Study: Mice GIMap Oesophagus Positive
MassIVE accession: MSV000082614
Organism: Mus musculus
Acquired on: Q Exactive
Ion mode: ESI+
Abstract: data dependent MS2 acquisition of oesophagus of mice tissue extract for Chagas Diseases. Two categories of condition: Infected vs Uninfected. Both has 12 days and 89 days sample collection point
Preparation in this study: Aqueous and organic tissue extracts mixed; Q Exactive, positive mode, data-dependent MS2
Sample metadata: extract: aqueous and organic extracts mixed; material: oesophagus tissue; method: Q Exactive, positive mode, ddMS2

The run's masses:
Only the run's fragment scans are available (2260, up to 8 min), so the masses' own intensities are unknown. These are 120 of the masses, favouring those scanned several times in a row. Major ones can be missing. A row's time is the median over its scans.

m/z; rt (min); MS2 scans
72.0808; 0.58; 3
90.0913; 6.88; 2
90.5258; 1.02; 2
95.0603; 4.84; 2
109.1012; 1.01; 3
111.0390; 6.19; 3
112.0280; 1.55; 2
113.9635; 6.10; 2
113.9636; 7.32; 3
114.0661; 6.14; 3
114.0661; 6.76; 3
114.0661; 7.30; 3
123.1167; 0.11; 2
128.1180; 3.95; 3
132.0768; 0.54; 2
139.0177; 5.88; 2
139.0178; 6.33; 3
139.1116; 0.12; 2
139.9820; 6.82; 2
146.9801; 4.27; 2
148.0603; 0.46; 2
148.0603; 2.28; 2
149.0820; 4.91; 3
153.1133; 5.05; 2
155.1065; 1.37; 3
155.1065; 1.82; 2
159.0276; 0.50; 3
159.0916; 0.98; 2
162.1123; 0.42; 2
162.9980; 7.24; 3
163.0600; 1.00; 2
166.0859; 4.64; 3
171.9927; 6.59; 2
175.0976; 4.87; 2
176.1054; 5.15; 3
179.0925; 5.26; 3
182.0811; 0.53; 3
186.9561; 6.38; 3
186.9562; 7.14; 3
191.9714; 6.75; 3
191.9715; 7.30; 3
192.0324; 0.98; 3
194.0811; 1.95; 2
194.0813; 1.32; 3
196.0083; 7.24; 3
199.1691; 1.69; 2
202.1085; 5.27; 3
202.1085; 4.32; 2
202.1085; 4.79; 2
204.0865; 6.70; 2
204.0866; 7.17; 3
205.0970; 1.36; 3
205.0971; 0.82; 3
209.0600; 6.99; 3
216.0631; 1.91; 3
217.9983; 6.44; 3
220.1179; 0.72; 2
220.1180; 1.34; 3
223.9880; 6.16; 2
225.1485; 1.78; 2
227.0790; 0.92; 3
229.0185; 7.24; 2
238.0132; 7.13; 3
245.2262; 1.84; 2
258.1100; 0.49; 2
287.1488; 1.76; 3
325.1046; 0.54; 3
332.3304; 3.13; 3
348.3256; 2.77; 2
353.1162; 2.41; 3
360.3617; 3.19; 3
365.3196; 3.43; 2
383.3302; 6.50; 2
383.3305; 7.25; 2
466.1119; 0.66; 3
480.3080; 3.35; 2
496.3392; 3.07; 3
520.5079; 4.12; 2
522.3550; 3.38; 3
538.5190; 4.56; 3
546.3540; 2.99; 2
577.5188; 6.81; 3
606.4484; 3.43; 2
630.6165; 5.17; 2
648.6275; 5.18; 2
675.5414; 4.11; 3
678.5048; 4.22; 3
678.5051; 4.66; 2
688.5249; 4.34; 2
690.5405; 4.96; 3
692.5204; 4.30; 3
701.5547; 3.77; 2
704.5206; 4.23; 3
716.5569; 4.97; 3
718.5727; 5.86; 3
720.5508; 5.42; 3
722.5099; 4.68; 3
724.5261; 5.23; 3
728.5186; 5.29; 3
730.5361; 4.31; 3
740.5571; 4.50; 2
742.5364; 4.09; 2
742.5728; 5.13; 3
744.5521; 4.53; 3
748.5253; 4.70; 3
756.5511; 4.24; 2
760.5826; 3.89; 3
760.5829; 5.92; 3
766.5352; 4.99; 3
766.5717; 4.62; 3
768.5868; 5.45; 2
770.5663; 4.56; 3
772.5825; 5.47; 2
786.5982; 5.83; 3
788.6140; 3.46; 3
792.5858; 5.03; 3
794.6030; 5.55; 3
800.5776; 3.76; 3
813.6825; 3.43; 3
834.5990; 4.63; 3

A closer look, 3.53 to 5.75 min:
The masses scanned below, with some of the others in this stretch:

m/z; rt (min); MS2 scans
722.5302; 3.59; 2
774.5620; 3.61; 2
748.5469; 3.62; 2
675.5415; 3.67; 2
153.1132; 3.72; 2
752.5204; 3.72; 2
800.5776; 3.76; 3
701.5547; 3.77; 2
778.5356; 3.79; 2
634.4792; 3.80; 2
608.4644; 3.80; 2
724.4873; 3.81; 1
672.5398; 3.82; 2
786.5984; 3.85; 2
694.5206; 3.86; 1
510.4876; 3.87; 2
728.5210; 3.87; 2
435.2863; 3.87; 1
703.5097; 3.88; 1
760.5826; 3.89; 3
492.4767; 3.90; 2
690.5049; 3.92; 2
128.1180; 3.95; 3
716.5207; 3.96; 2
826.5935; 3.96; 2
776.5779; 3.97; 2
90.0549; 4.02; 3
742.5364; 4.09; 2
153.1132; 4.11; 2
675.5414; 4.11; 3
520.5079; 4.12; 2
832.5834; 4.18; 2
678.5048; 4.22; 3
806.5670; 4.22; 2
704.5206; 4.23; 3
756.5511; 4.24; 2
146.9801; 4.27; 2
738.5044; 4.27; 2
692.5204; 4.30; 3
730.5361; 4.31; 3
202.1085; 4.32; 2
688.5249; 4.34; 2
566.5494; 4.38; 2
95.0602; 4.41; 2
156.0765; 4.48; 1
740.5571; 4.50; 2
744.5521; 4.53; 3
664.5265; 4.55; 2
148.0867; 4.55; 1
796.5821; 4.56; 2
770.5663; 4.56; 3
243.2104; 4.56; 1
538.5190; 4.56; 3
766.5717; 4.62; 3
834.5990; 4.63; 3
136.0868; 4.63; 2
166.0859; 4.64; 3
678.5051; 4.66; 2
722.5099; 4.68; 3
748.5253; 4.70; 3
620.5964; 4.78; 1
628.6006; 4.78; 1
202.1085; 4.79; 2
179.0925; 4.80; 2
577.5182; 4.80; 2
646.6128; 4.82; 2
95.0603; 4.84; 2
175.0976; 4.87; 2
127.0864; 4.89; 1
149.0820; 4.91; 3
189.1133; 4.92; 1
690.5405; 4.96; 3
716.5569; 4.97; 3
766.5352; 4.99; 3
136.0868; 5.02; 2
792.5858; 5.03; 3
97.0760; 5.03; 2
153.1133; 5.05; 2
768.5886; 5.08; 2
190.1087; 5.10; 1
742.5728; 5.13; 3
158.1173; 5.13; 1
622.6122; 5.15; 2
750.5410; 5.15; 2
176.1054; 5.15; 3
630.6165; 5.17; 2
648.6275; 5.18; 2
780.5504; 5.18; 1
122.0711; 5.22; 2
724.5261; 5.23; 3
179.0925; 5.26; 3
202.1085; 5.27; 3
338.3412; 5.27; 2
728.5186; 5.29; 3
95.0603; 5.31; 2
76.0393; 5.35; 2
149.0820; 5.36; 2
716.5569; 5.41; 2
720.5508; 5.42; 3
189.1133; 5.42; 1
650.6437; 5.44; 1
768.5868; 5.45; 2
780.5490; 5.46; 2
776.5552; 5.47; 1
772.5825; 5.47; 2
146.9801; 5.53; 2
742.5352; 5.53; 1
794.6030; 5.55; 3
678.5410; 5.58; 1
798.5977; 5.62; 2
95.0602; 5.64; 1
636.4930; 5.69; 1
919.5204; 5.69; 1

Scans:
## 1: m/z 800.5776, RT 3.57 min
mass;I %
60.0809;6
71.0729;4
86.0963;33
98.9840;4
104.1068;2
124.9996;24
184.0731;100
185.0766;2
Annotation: Best ion formula, uncertain: C44H83NO9P+. Likely class: Glycerophospholipids.
Peaks: m/z 60.0809 C3H10N+ | m/z 86.0963 C5H12N+ | m/z 98.9840 H4O4P+ | m/z 124.9996 C2H6O4P+ | m/z 184.0731 C5H15NO4P+

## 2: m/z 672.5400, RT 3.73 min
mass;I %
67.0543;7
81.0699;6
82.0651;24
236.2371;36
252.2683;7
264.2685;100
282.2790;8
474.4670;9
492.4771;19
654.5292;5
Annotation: Level 3: HexCer 32:1;O2 | C38H73NO8 | [M+H]+. Sum composition; the individual chains are not resolved.
Peaks: m/z 67.0543 C5H7+ | m/z 81.0699 C6H9+ | m/z 82.0651 C5H8N+ | m/z 236.2371 C16H30N+ | m/z 252.2683 C17H34N+ | m/z 264.2685 C18H34N+ | m/z 282.2790 C18H36NO+ | m/z 474.4670 C32H60NO+ loss of C6H14O7 | m/z 492.4771 C32H62NO2+ loss of C6H12O6 | m/z 654.5292 C38H72NO7+ loss of H2O

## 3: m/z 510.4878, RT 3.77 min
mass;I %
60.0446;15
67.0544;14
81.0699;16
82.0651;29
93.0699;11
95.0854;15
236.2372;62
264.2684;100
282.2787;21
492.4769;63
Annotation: ceramide; Cer 32:1;O2; C32H63NO3; [M+H]+.
Peaks: m/z 60.0446 C2H6NO+ | m/z 67.0544 C5H7+ | m/z 81.0699 C6H9+ | m/z 82.0651 C5H8N+ | m/z 93.0699 C7H9+ | m/z 95.0854 C7H11+ | m/z 236.2372 C16H30N+ | m/z 264.2684 C18H34N+ | m/z 282.2787 C18H36NO+ | m/z 492.4769 C32H62NO2+ loss of H2O

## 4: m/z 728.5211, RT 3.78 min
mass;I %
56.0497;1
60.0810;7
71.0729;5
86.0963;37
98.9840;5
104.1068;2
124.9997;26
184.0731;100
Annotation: Lipid: PC 32:3 (C40H74NO8P, [M+H]+).
Peaks: m/z 60.0810 C3H10N+ | m/z 86.0963 C5H12N+ | m/z 98.9840 H4O4P+ | m/z 124.9997 C2H6O4P+ | m/z 184.0731 C5H15NO4P+

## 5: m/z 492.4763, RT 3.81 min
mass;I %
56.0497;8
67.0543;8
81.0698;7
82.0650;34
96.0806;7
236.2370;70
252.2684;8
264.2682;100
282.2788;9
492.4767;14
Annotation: Elutes with scan 3, and the two masses fit one molecule, C32H63NO3, as [M+H]+ there and [M+H-H2O]+ here. So this ion is probably C32H62NO2+.
Peaks: m/z 56.0497 C3H6N+ | m/z 67.0543 C5H7+ | m/z 81.0698 C6H9+ | m/z 82.0650 C5H8N+ | m/z 96.0806 C6H10N+ | m/z 236.2370 C16H30N+ | m/z 252.2684 C17H34N+ | m/z 264.2682 C18H34N+ | m/z 282.2788 C18H36NO+ | m/z 492.4767 C32H62NO2+ precursor

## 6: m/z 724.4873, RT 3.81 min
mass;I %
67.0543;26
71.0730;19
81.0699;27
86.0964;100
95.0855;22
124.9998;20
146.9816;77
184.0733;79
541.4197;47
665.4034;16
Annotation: [M+Na]+ of PC 30:2, C38H72NO8P.
Peaks: m/z 67.0543 C5H7+ | m/z 81.0699 C6H9+ | m/z 86.0964 C5H12N+ | m/z 95.0855 C7H11+ | m/z 146.9816 C2H5NaO4P+

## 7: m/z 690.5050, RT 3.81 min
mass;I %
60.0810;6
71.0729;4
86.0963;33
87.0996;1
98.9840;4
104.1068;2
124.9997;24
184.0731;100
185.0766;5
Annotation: Lipid: PC 29:1 (C37H72NO8P, [M+H]+).
Peaks: m/z 60.0810 C3H10N+ | m/z 86.0963 C5H12N+ | m/z 98.9840 H4O4P+ | m/z 124.9997 C2H6O4P+ | m/z 184.0731 C5H15NO4P+

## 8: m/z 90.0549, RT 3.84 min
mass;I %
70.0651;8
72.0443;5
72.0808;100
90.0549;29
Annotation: The ion is C3H8NO2+. Much of the strong signal is not assigned to this ion.

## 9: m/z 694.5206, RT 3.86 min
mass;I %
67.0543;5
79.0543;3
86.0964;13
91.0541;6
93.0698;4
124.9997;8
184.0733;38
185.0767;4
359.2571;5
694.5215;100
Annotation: Elutes with scan 2, and the two masses fit one molecule, C38H73NO8, as [M+H]+ there and [M+Na]+ here. Without that clue: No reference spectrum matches. No formula scored well. Fragments with one fitting formula: 93.0698 C7H9+, 91.0541 C7H7+, 86.0964 C5H12N+, 79.0543 C6H7+, 67.0543 C5H7+. Commonly read as 91.0541 (benzyl or tropylium), though other structures fit.

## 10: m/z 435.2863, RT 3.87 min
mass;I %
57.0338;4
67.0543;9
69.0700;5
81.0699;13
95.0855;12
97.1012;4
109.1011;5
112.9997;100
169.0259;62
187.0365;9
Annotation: Likely formula C22H43O6P ([M+H]+, ion C22H44O6P+).
Peaks: m/z 57.0338 C3H5O+ | m/z 67.0543 C5H7+ | m/z 69.0700 C5H9+ | m/z 81.0699 C6H9+ | m/z 95.0855 C7H11+ | m/z 97.1012 C7H13+ | m/z 109.1011 C8H13+ | m/z 112.9997 CH6O4P+ | m/z 169.0259 C4H10O5P+ | m/z 187.0365 C4H12O6P+
Chance of each structure for C22H43O6P [M+H]+: CCCCCCCCC=CCCCCCCC=COCC(O)COP(=O)(O)OC (in silico), p=0.15 | other, p=0.85

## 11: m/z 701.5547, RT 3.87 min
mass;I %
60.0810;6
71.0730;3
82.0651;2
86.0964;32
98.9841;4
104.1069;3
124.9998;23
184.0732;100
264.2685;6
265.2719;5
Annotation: [M+H]+ of SM 34:2;O2, C39H77N2O6P.
Peaks: m/z 60.0810 C3H10N+ | m/z 86.0964 C5H12N+ | m/z 124.9998 C2H6O4P+ | m/z 184.0732 C5H15NO4P+ | m/z 264.2685 C18H34N+

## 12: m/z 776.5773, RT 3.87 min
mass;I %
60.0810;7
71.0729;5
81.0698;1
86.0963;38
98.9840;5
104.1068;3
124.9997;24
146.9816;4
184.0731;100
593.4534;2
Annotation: Likely formula C42H82NO9P ([M+H]+, ion C42H83NO9P+).
Peaks: m/z 60.0810 C3H10N+ | m/z 86.0963 C5H12N+ | m/z 98.9840 H4O4P+ | m/z 124.9997 C2H6O4P+ | m/z 184.0731 C5H15NO4P+

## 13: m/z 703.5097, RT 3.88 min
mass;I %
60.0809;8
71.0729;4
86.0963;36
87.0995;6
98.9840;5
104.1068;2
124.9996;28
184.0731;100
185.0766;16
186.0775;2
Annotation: [M+H]+ of PC 30:2, C38H72NO8P. What was isolated is the M+1 isotope of that ion.

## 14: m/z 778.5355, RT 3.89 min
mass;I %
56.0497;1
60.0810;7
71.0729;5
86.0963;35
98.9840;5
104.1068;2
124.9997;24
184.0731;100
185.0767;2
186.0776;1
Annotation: Fragments are those of a phosphatidylcholine. Mass fits PC 36:6, C44H76NO8P, as [M+H]+.
Peaks: m/z 60.0810 C3H10N+ | m/z 86.0963 C5H12N+ | m/z 98.9840 H4O4P+ | m/z 124.9997 C2H6O4P+ | m/z 184.0731 C5H15NO4P+

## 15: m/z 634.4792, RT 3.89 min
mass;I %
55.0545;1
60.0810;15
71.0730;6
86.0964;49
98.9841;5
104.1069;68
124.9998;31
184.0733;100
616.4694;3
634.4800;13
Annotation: Likely formula C34H68NO7P ([M+H]+, ion C34H69NO7P+).
Peaks: m/z 60.0810 C3H10N+ | m/z 86.0964 C5H12N+ | m/z 98.9841 H4O4P+ | m/z 104.1069 C5H14NO+ | m/z 124.9998 C2H6O4P+ | m/z 184.0733 C5H15NO4P+ | m/z 634.4800 C34H69NO7P+ precursor

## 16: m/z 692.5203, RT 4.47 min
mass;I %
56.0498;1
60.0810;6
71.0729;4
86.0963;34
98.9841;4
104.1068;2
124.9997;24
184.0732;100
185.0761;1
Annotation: Lipid: PC 29:0 (C37H74NO8P, [M+H]+).
Peaks: m/z 60.0810 C3H10N+ | m/z 86.0963 C5H12N+ | m/z 124.9997 C2H6O4P+ | m/z 184.0732 C5H15NO4P+

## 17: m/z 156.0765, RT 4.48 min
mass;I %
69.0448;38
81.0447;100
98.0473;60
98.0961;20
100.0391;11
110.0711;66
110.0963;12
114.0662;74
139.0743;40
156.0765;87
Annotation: The ion is C6H10N3O2+.
Peaks: m/z 69.0448 C3H5N2+ loss of C3H5NO2 | m/z 81.0447 C4H5N2+ loss of C2H5NO2 | m/z 100.0391 C4H6NO2+ loss of C2H4N2 | m/z 110.0711 C5H8N3+ loss of CH2O2 | m/z 114.0662 C4H8N3O+ loss of C2H2O | m/z 139.0743 C6H9N3O+• | m/z 156.0765 C6H10N3O2+ precursor

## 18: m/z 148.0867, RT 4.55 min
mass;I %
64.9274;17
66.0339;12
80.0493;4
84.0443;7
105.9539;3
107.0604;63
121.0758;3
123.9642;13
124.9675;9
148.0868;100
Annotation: The ion is C8H10N3+.
Peaks: m/z 66.0339 C4H4N+ loss of C4H6N2 | m/z 80.0493 C5H6N+ loss of C3H4N2 | m/z 107.0604 C6H7N2+ loss of C2H3N | m/z 121.0758 C7H9N2+ loss of HCN | m/z 148.0868 C8H10N3+ precursor

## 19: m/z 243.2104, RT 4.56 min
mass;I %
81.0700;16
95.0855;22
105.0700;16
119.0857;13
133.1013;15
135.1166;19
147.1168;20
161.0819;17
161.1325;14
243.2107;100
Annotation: The ion is C18H27+.
Peaks: m/z 81.0700 C6H9+ loss of C12H18 | m/z 95.0855 C7H11+ loss of C11H16 | m/z 105.0700 C8H9+ loss of C10H18 | m/z 119.0857 C9H11+ loss of C9H16 | m/z 133.1013 C10H13+ loss of C8H14 | m/z 135.1166 C10H15+ loss of C8H12 | m/z 147.1168 C11H15+ loss of C7H12 | m/z 161.1325 C12H17+ loss of C6H10 | m/z 243.2107 C18H27+ precursor

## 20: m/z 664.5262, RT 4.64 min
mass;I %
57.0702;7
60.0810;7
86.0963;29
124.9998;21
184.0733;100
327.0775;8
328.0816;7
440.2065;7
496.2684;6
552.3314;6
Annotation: Lipid: PC O-28:0 (C36H74NO7P, [M+H]+).
Peaks: m/z 57.0702 C4H9+ | m/z 60.0810 C3H10N+ | m/z 86.0963 C5H12N+ | m/z 124.9998 C2H6O4P+ | m/z 184.0733 C5H15NO4P+

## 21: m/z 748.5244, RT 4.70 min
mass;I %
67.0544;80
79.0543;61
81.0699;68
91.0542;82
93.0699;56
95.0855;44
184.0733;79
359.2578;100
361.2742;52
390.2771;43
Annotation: The ion is C43H75NO7P+. Likely class: Glycerophospholipids.
Peaks: m/z 67.0544 C5H7+ | m/z 79.0543 C6H7+ | m/z 81.0699 C6H9+ | m/z 91.0542 C7H7+ | m/z 93.0699 C7H9+ | m/z 95.0855 C7H11+ | m/z 184.0733 C5H15NO4P+ | m/z 359.2578 C23H35O3+ | m/z 361.2742 C23H37O3+ | m/z 390.2771 C20H41NO4P+

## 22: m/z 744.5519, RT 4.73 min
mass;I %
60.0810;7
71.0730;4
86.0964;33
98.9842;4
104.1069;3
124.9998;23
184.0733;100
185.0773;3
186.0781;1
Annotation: The ion is C41H79NO8P+. Likely class: Glycerophospholipids.
Peaks: m/z 60.0810 C3H10N+ | m/z 86.0964 C5H12N+ | m/z 98.9842 H4O4P+ | m/z 124.9998 C2H6O4P+ | m/z 184.0733 C5H15NO4P+

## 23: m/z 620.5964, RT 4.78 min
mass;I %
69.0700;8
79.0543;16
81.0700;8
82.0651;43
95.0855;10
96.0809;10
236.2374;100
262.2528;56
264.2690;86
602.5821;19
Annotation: Likely formula C40H77NO3 ([M+H]+, ion C40H78NO3+).
Peaks: m/z 69.0700 C5H9+ | m/z 79.0543 C6H7+ | m/z 81.0700 C6H9+ | m/z 82.0651 C5H8N+ | m/z 95.0855 C7H11+ | m/z 96.0809 C6H10N+ | m/z 236.2374 C16H30N+ | m/z 262.2528 C18H32N+ | m/z 264.2690 C18H34N+

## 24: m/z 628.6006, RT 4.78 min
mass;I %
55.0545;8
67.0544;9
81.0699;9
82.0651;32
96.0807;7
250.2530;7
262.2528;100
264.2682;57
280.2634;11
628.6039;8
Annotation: [M+H-H2O]+ of Cer 42:3;O2, C42H79NO3 (rule-based lipid annotation).
Peaks: m/z 55.0545 C4H7+ | m/z 67.0544 C5H7+ | m/z 81.0699 C6H9+ | m/z 82.0651 C5H8N+ | m/z 96.0807 C6H10N+ | m/z 250.2530 C17H32N+ | m/z 262.2528 C18H32N+ | m/z 264.2682 C18H34N+ | m/z 280.2634 C18H34NO+ | m/z 628.6039 C42H78NO2+ precursor

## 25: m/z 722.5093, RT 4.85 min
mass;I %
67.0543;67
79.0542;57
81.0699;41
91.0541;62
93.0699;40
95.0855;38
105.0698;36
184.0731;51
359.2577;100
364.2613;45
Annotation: The ion is C41H73NO7P+. Likely class: Glycerophospholipids.
Peaks: m/z 67.0543 C5H7+ | m/z 79.0542 C6H7+ | m/z 81.0699 C6H9+ | m/z 91.0541 C7H7+ | m/z 93.0699 C7H9+ | m/z 95.0855 C7H11+ | m/z 105.0698 C8H9+ | m/z 184.0731 C5H15NO4P+ | m/z 359.2577 C23H35O3+ | m/z 364.2613 C18H39NO4P+

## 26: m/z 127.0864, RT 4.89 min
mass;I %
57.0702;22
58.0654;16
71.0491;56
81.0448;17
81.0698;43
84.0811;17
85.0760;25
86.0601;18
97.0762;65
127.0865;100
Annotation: The ion is C6H11N2O+.
Peaks: m/z 57.0702 C4H9+ loss of C2H2N2O | m/z 58.0654 C3H8N+ loss of C3H3NO | m/z 71.0491 C4H7O+ loss of C2H4N2 | m/z 81.0448 C4H5N2+ loss of C2H6O | m/z 84.0811 C5H10N+ loss of HNCO | m/z 85.0760 C4H9N2+ loss of C2H2O | m/z 86.0601 C4H8NO+ loss of C2H3N | m/z 97.0762 C5H9N2+ loss of CH2O | m/z 127.0865 C6H11N2O+ precursor

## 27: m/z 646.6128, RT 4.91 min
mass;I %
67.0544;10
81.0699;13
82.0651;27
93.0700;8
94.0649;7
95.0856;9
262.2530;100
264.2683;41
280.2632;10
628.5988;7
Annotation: Appears at about the same time as scan 24, and the two masses fit one molecule, C42H79NO3, as [M+H-H2O]+ there and [M+H]+ here. Lipid: Cer 42:3;O2 (C42H79NO3, [M+H]+).
Peaks: m/z 67.0544 C5H7+ | m/z 81.0699 C6H9+ | m/z 82.0651 C5H8N+ | m/z 93.0700 C7H9+ | m/z 94.0649 C6H8N+ | m/z 95.0856 C7H11+ | m/z 262.2530 C18H32N+ | m/z 264.2683 C18H34N+ | m/z 280.2632 C18H34NO+

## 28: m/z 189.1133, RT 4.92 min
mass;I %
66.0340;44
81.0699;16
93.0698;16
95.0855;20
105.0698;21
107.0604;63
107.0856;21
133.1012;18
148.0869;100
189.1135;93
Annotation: The ion is C10H13N4+.
Peaks: m/z 66.0340 C4H4N+ loss of C6H9N3 | m/z 81.0699 C6H9+ loss of C4H4N4 | m/z 93.0698 C7H9+ loss of C3H4N4 | m/z 95.0855 C7H11+ loss of C3H2N4 | m/z 105.0698 C8H9+ loss of C2H4N4 | m/z 107.0604 C6H7N2+ loss of C4H6N2 | m/z 107.0856 C8H11+ loss of C2H2N4 | m/z 148.0869 C8H10N3+ loss of C2H3N | m/z 189.1135 C10H13N4+ precursor

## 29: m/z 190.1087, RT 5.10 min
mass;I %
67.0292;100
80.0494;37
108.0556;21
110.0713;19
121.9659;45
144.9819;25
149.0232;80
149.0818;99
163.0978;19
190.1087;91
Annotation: The ion is C9H12N5+.
Peaks: m/z 67.0292 C3H3N2+ loss of C6H9N3 | m/z 80.0494 C5H6N+ loss of C4H6N4 | m/z 108.0556 C5H6N3+ loss of C4H6N2 | m/z 110.0713 C5H8N3+ loss of C4H4N2 | m/z 149.0818 C7H9N4+ loss of C2H3N | m/z 163.0978 C8H11N4+ loss of HCN | m/z 190.1087 C9H12N5+ precursor

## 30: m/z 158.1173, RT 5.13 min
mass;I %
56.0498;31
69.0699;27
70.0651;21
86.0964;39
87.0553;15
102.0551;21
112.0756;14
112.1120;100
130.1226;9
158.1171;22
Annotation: Likely formula C8H15NO2 ([M+H]+, ion C8H16NO2+). Likely class: Carboxylic acids and derivatives.
Peaks: m/z 56.0498 C3H6N+ loss of C5H10O2 | m/z 69.0699 C5H9+ loss of C3H7NO2 | m/z 70.0651 C4H8N+ loss of C4H8O2 | m/z 86.0964 C5H12N+ loss of C3H4O2 | m/z 102.0551 C4H8NO2+ loss of C4H8 | m/z 112.0756 C6H10NO+ loss of C2H6O | m/z 112.1120 C7H14N+ loss of CH2O2 | m/z 130.1226 C7H16NO+ loss of CO | m/z 158.1171 C8H16NO2+ precursor
Chance of each structure for C8H15NO2 [M+H]+: 2-(ethenylamino)-4-methylpentanoic acid, C=CNC(CC(C)C)C(=O)O, p=0.13 | 2-methyl-4-(2-methylpropyl)-1,3-oxazolidin-5-one, CC(C)CC1NC(C)OC1=O, p=0.04 | other, p=0.83

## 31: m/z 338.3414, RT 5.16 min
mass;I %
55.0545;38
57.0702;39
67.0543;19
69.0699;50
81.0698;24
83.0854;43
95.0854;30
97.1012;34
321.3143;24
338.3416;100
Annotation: Likely formula C22H43NO ([M+H]+, ion C22H44NO+). Likely class: Fatty Acyls.
Peaks: m/z 55.0545 C4H7+ | m/z 57.0702 C4H9+ | m/z 67.0543 C5H7+ | m/z 69.0699 C5H9+ | m/z 81.0698 C6H9+ | m/z 83.0854 C6H11+ | m/z 95.0854 C7H11+ | m/z 97.1012 C7H13+ | m/z 321.3143 C22H41O+ loss of NH3 | m/z 338.3416 C22H44NO+ precursor

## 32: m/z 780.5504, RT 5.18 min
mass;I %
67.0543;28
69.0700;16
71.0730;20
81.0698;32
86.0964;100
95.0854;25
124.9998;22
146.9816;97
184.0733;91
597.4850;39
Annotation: The ion is C42H80NNaO8P+. Likely class: Glycerophospholipids. Another ion of the same compound would help confirm this.
Peaks: m/z 67.0543 C5H7+ | m/z 69.0700 C5H9+ | m/z 81.0698 C6H9+ | m/z 86.0964 C5H12N+ | m/z 95.0854 C7H11+ | m/z 146.9816 C2H5NaO4P+

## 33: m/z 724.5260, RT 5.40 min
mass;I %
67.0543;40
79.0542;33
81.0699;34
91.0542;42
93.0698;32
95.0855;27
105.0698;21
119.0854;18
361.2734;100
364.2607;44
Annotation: [M+H]+ of PE O-36:5, C41H74NO7P.
Peaks: m/z 67.0543 C5H7+ | m/z 79.0542 C6H7+ | m/z 81.0699 C6H9+ | m/z 91.0542 C7H7+ | m/z 93.0698 C7H9+ | m/z 95.0855 C7H11+ | m/z 105.0698 C8H9+ | m/z 119.0854 C9H11+ | m/z 361.2734 C23H37O3+ | m/z 364.2607 C18H39NO4P+

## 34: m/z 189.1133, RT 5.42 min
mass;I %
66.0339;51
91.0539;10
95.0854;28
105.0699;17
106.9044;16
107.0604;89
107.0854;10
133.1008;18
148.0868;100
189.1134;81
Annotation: The ion is C10H13N4+.
Peaks: m/z 66.0339 C4H4N+ loss of C6H9N3 | m/z 91.0539 C7H7+ loss of C3H6N4 | m/z 95.0854 C7H11+ loss of C3H2N4 | m/z 105.0699 C8H9+ loss of C2H4N4 | m/z 107.0604 C6H7N2+ loss of C4H6N2 | m/z 107.0854 C8H11+ loss of C2H2N4 | m/z 148.0868 C8H10N3+ loss of C2H3N | m/z 189.1134 C10H13N4+ precursor

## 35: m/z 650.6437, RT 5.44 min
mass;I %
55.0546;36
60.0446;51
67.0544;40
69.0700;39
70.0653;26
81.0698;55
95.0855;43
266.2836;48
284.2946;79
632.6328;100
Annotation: Likely formula C42H83NO3 ([M+H]+, ion C42H84NO3+). Likely class: Sphingolipids.
Peaks: m/z 55.0546 C4H7+ | m/z 60.0446 C2H6NO+ | m/z 67.0544 C5H7+ | m/z 69.0700 C5H9+ | m/z 70.0653 C4H8N+ | m/z 81.0698 C6H9+ | m/z 95.0855 C7H11+ | m/z 266.2836 C18H36N+ | m/z 284.2946 C18H38NO+ | m/z 632.6328 C42H82NO2+ loss of H2O

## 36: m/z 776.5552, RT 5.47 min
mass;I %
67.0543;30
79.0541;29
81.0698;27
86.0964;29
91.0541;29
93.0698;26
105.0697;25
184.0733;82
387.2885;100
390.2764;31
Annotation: The ion is C45H79NO7P+. Likely class: Glycerophospholipids.
Peaks: m/z 67.0543 C5H7+ | m/z 79.0541 C6H7+ | m/z 81.0698 C6H9+ | m/z 86.0964 C5H12N+ | m/z 91.0541 C7H7+ | m/z 93.0698 C7H9+ | m/z 105.0697 C8H9+ | m/z 184.0733 C5H15NO4P+ | m/z 387.2885 C25H39O3+ | m/z 390.2764 C20H41NO4P+

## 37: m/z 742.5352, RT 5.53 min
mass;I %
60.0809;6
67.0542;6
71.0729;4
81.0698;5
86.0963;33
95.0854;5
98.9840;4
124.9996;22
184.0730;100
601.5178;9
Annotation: The ion is C39H78NNaO8P+. Likely class: Glycerophospholipids. Another ion of the same compound would help confirm this.
Peaks: m/z 60.0809 C3H10N+ | m/z 67.0542 C5H7+ | m/z 81.0698 C6H9+ | m/z 86.0963 C5H12N+ | m/z 95.0854 C7H11+ | m/z 601.5178 C37H70NaO4+ loss of C2H8NO4P

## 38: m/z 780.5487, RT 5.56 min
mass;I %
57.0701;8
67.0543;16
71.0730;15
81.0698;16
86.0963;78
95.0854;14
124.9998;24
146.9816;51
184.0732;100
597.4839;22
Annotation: The ion is C42H80NNaO8P+. Likely class: Glycerophospholipids. Another ion of the same compound would help confirm this.
Peaks: m/z 57.0701 C4H9+ | m/z 67.0543 C5H7+ | m/z 81.0698 C6H9+ | m/z 86.0963 C5H12N+ | m/z 95.0854 C7H11+ | m/z 146.9816 C2H5NaO4P+

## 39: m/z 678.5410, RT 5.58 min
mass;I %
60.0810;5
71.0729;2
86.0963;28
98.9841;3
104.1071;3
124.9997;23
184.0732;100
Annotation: Lipid: PC O-29:0 (C37H76NO7P, [M+H]+).
Peaks: m/z 60.0810 C3H10N+ | m/z 86.0963 C5H12N+ | m/z 124.9997 C2H6O4P+ | m/z 184.0732 C5H15NO4P+

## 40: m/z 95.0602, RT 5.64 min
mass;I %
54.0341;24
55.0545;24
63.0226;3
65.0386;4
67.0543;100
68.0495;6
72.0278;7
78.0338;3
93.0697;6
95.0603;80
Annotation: Likely formula C5H6N2 ([M+H]+, ion C5H7N2+).

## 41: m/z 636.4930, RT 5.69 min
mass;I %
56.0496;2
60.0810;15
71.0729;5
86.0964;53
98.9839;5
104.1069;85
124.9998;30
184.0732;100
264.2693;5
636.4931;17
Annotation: Tentatively the lipid LPC 26:0 (C34H70NO7P, [M+H]+).
Peaks: m/z 60.0810 C3H10N+ | m/z 86.0964 C5H12N+ | m/z 98.9839 H4O4P+ | m/z 104.1069 C5H14NO+ | m/z 124.9998 C2H6O4P+ | m/z 184.0732 C5H15NO4P+ | m/z 264.2693 C18H34N+ | m/z 636.4931 C34H71NO7P+ precursor

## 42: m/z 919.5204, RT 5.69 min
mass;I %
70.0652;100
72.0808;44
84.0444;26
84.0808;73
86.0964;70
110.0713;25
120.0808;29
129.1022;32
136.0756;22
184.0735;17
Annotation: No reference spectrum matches. No formula scored well. Fragments with one fitting formula: 136.0756 C8H10NO+, 129.1022 C6H13N2O+, 120.0808 C8H10N+, 110.0713 C5H8N3+, 86.0964 C5H12N+, 84.0808 C5H10N+, 84.0444 C4H6NO+, 72.0808 C4H10N+, 70.0652 C4H8N+. Commonly read as 136.0756 (tyrosine immonium), 120.0808 (phenylalanine immonium), 110.0713 (histidine immonium), though other structures fit.

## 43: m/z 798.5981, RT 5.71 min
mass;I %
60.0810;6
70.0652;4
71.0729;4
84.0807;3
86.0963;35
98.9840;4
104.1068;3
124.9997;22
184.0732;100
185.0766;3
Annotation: The ion is C45H85NO8P+.
Peaks: m/z 60.0810 C3H10N+ | m/z 86.0963 C5H12N+ | m/z 98.9840 H4O4P+ | m/z 124.9997 C2H6O4P+ | m/z 184.0732 C5H15NO4P+

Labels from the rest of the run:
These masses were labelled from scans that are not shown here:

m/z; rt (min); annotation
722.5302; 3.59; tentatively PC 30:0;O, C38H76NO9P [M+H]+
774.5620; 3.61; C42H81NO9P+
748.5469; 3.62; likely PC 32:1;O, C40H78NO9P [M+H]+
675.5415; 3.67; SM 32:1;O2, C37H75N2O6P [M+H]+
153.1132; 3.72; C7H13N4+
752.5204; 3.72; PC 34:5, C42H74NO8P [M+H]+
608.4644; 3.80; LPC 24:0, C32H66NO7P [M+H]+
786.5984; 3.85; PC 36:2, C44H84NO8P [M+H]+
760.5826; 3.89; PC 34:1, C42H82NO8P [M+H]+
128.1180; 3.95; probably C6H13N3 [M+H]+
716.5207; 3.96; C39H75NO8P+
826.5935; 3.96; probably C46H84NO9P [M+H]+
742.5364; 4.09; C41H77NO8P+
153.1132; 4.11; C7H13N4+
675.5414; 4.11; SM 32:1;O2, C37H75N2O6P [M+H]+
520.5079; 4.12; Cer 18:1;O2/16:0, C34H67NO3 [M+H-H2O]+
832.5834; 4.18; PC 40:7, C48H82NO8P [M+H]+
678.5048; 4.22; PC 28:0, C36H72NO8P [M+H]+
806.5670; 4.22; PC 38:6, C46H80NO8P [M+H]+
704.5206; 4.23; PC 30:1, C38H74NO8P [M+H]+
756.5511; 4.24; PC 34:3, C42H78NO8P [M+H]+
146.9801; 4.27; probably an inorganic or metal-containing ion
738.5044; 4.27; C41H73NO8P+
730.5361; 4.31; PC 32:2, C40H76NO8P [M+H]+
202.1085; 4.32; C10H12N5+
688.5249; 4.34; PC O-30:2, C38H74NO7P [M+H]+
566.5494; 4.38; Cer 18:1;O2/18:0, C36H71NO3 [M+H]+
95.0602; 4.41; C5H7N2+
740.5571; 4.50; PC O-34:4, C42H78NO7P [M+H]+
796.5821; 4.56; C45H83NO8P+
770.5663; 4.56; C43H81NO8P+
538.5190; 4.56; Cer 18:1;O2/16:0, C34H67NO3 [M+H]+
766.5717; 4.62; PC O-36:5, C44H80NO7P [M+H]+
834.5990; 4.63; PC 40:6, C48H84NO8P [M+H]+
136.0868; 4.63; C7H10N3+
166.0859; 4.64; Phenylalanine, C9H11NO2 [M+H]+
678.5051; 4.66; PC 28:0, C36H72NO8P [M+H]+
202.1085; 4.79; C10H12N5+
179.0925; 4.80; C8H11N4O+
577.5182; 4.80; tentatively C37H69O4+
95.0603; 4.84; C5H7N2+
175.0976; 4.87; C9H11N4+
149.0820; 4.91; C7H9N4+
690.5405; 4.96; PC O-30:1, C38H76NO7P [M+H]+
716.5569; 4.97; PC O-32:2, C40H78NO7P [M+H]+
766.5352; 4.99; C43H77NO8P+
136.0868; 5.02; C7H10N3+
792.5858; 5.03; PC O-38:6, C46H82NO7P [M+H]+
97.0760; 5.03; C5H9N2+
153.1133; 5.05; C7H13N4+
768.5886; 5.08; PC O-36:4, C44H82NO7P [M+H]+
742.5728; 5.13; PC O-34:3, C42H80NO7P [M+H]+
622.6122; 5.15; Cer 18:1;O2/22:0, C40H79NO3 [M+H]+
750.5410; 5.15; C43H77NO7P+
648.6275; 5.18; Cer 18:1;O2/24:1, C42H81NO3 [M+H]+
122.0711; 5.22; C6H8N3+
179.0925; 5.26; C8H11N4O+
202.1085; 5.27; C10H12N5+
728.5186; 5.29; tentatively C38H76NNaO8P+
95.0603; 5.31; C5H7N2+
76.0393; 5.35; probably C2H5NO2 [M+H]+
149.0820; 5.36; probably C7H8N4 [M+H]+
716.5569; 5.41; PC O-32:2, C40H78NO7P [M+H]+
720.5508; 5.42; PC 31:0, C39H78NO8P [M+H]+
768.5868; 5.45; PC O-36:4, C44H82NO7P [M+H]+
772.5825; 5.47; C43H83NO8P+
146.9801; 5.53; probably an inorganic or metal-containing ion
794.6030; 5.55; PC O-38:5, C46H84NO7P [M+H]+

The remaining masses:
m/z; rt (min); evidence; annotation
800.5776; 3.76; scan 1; tentatively C44H83NO9P+
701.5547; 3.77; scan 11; SM 34:2;O2, C39H77N2O6P [M+H]+
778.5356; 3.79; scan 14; PC 36:6, C44H76NO8P [M+H]+
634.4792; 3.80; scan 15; probably C34H68NO7P [M+H]+
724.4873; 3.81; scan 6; PC 30:2, C38H72NO8P [M+Na]+
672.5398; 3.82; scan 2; HexCer 32:1;O2, C38H73NO8 [M+H]+
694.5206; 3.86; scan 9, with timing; probably [M+Na]+ of the molecule that gives 672.5398 (HexCer 32:1;O2)
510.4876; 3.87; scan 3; Cer 32:1;O2, C32H63NO3 [M+H]+
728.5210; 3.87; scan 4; PC 32:3, C40H74NO8P [M+H]+
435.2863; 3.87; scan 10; probably C22H43O6P [M+H]+
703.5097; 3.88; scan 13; perhaps an isotope peak of C38H73NO8P+
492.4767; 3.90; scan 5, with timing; probably [M+H-H2O]+ of the molecule that gives 510.4876 (Cer 32:1;O2)
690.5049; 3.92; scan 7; PC 29:1, C37H72NO8P [M+H]+
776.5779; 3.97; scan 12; probably C42H82NO9P [M+H]+
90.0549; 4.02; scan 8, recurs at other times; probably C3H8NO2+ (the spectrum may be mixed) (perhaps background, or a peak's tail)
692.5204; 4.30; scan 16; PC 29:0, C37H74NO8P [M+H]+
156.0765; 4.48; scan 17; C6H10N3O2+
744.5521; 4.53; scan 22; C41H79NO8P+
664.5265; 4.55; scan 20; PC O-28:0, C36H74NO7P [M+H]+
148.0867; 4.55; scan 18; C8H10N3+
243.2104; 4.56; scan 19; C18H27+
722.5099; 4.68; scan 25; C41H73NO7P+
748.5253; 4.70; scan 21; C43H75NO7P+
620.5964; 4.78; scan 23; probably C40H77NO3 [M+H]+
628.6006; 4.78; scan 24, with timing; probably [M+H-H2O]+ of the molecule that gives 646.6128 (Cer 42:3;O2)
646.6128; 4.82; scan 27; Cer 42:3;O2, C42H79NO3 [M+H]+
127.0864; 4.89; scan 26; C6H11N2O+
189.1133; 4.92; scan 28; C10H13N4+
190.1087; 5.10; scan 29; C9H12N5+
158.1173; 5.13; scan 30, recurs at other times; probably C8H15NO2 [M+H]+ (perhaps background, or a peak's tail)
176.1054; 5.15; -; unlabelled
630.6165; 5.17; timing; probably [M+H-H2O]+ of the molecule that gives 648.6275 (Cer 18:1;O2/24:1)
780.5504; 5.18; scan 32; probably C42H80NNaO8P+
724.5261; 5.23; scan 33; PE O-36:5, C41H74NO7P [M+H]+
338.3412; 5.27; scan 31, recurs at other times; probably C22H43NO [M+H]+ (perhaps background, or a peak's tail)
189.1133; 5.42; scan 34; C10H13N4+
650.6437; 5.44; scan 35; probably C42H83NO3 [M+H]+
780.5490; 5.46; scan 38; probably C42H80NNaO8P+
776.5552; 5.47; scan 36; C45H79NO7P+
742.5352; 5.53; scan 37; probably C39H78NNaO8P+
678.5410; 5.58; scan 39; PC O-29:0, C37H76NO7P [M+H]+
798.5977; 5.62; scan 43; C45H85NO8P+
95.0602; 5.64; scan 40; probably C5H6N2 [M+H]+
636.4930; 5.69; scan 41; tentatively LPC 26:0, C34H70NO7P [M+H]+
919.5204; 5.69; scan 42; unlabelled

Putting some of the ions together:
- At 3.82 min, 2 masses probably come from one molecule, HexCer 32:1;O2 (C38H73NO8): 672.5398 [M+H]+ and 694.5206 [M+Na]+.
- At 3.87 min, 2 masses probably come from one molecule, Cer 32:1;O2 (C32H63NO3): 510.4876 [M+H]+ and 492.4767 [M+H-H2O]+.
- At 4.82 min, 2 masses probably come from one molecule, Cer 42:3;O2 (C42H79NO3): 646.6128 [M+H]+ and 628.6006 [M+H-H2O]+.
- At 5.18 min, 2 masses probably come from one molecule, Cer 18:1;O2/24:1 (C42H81NO3): 648.6275 [M+H]+ and 630.6165 [M+H-H2O]+.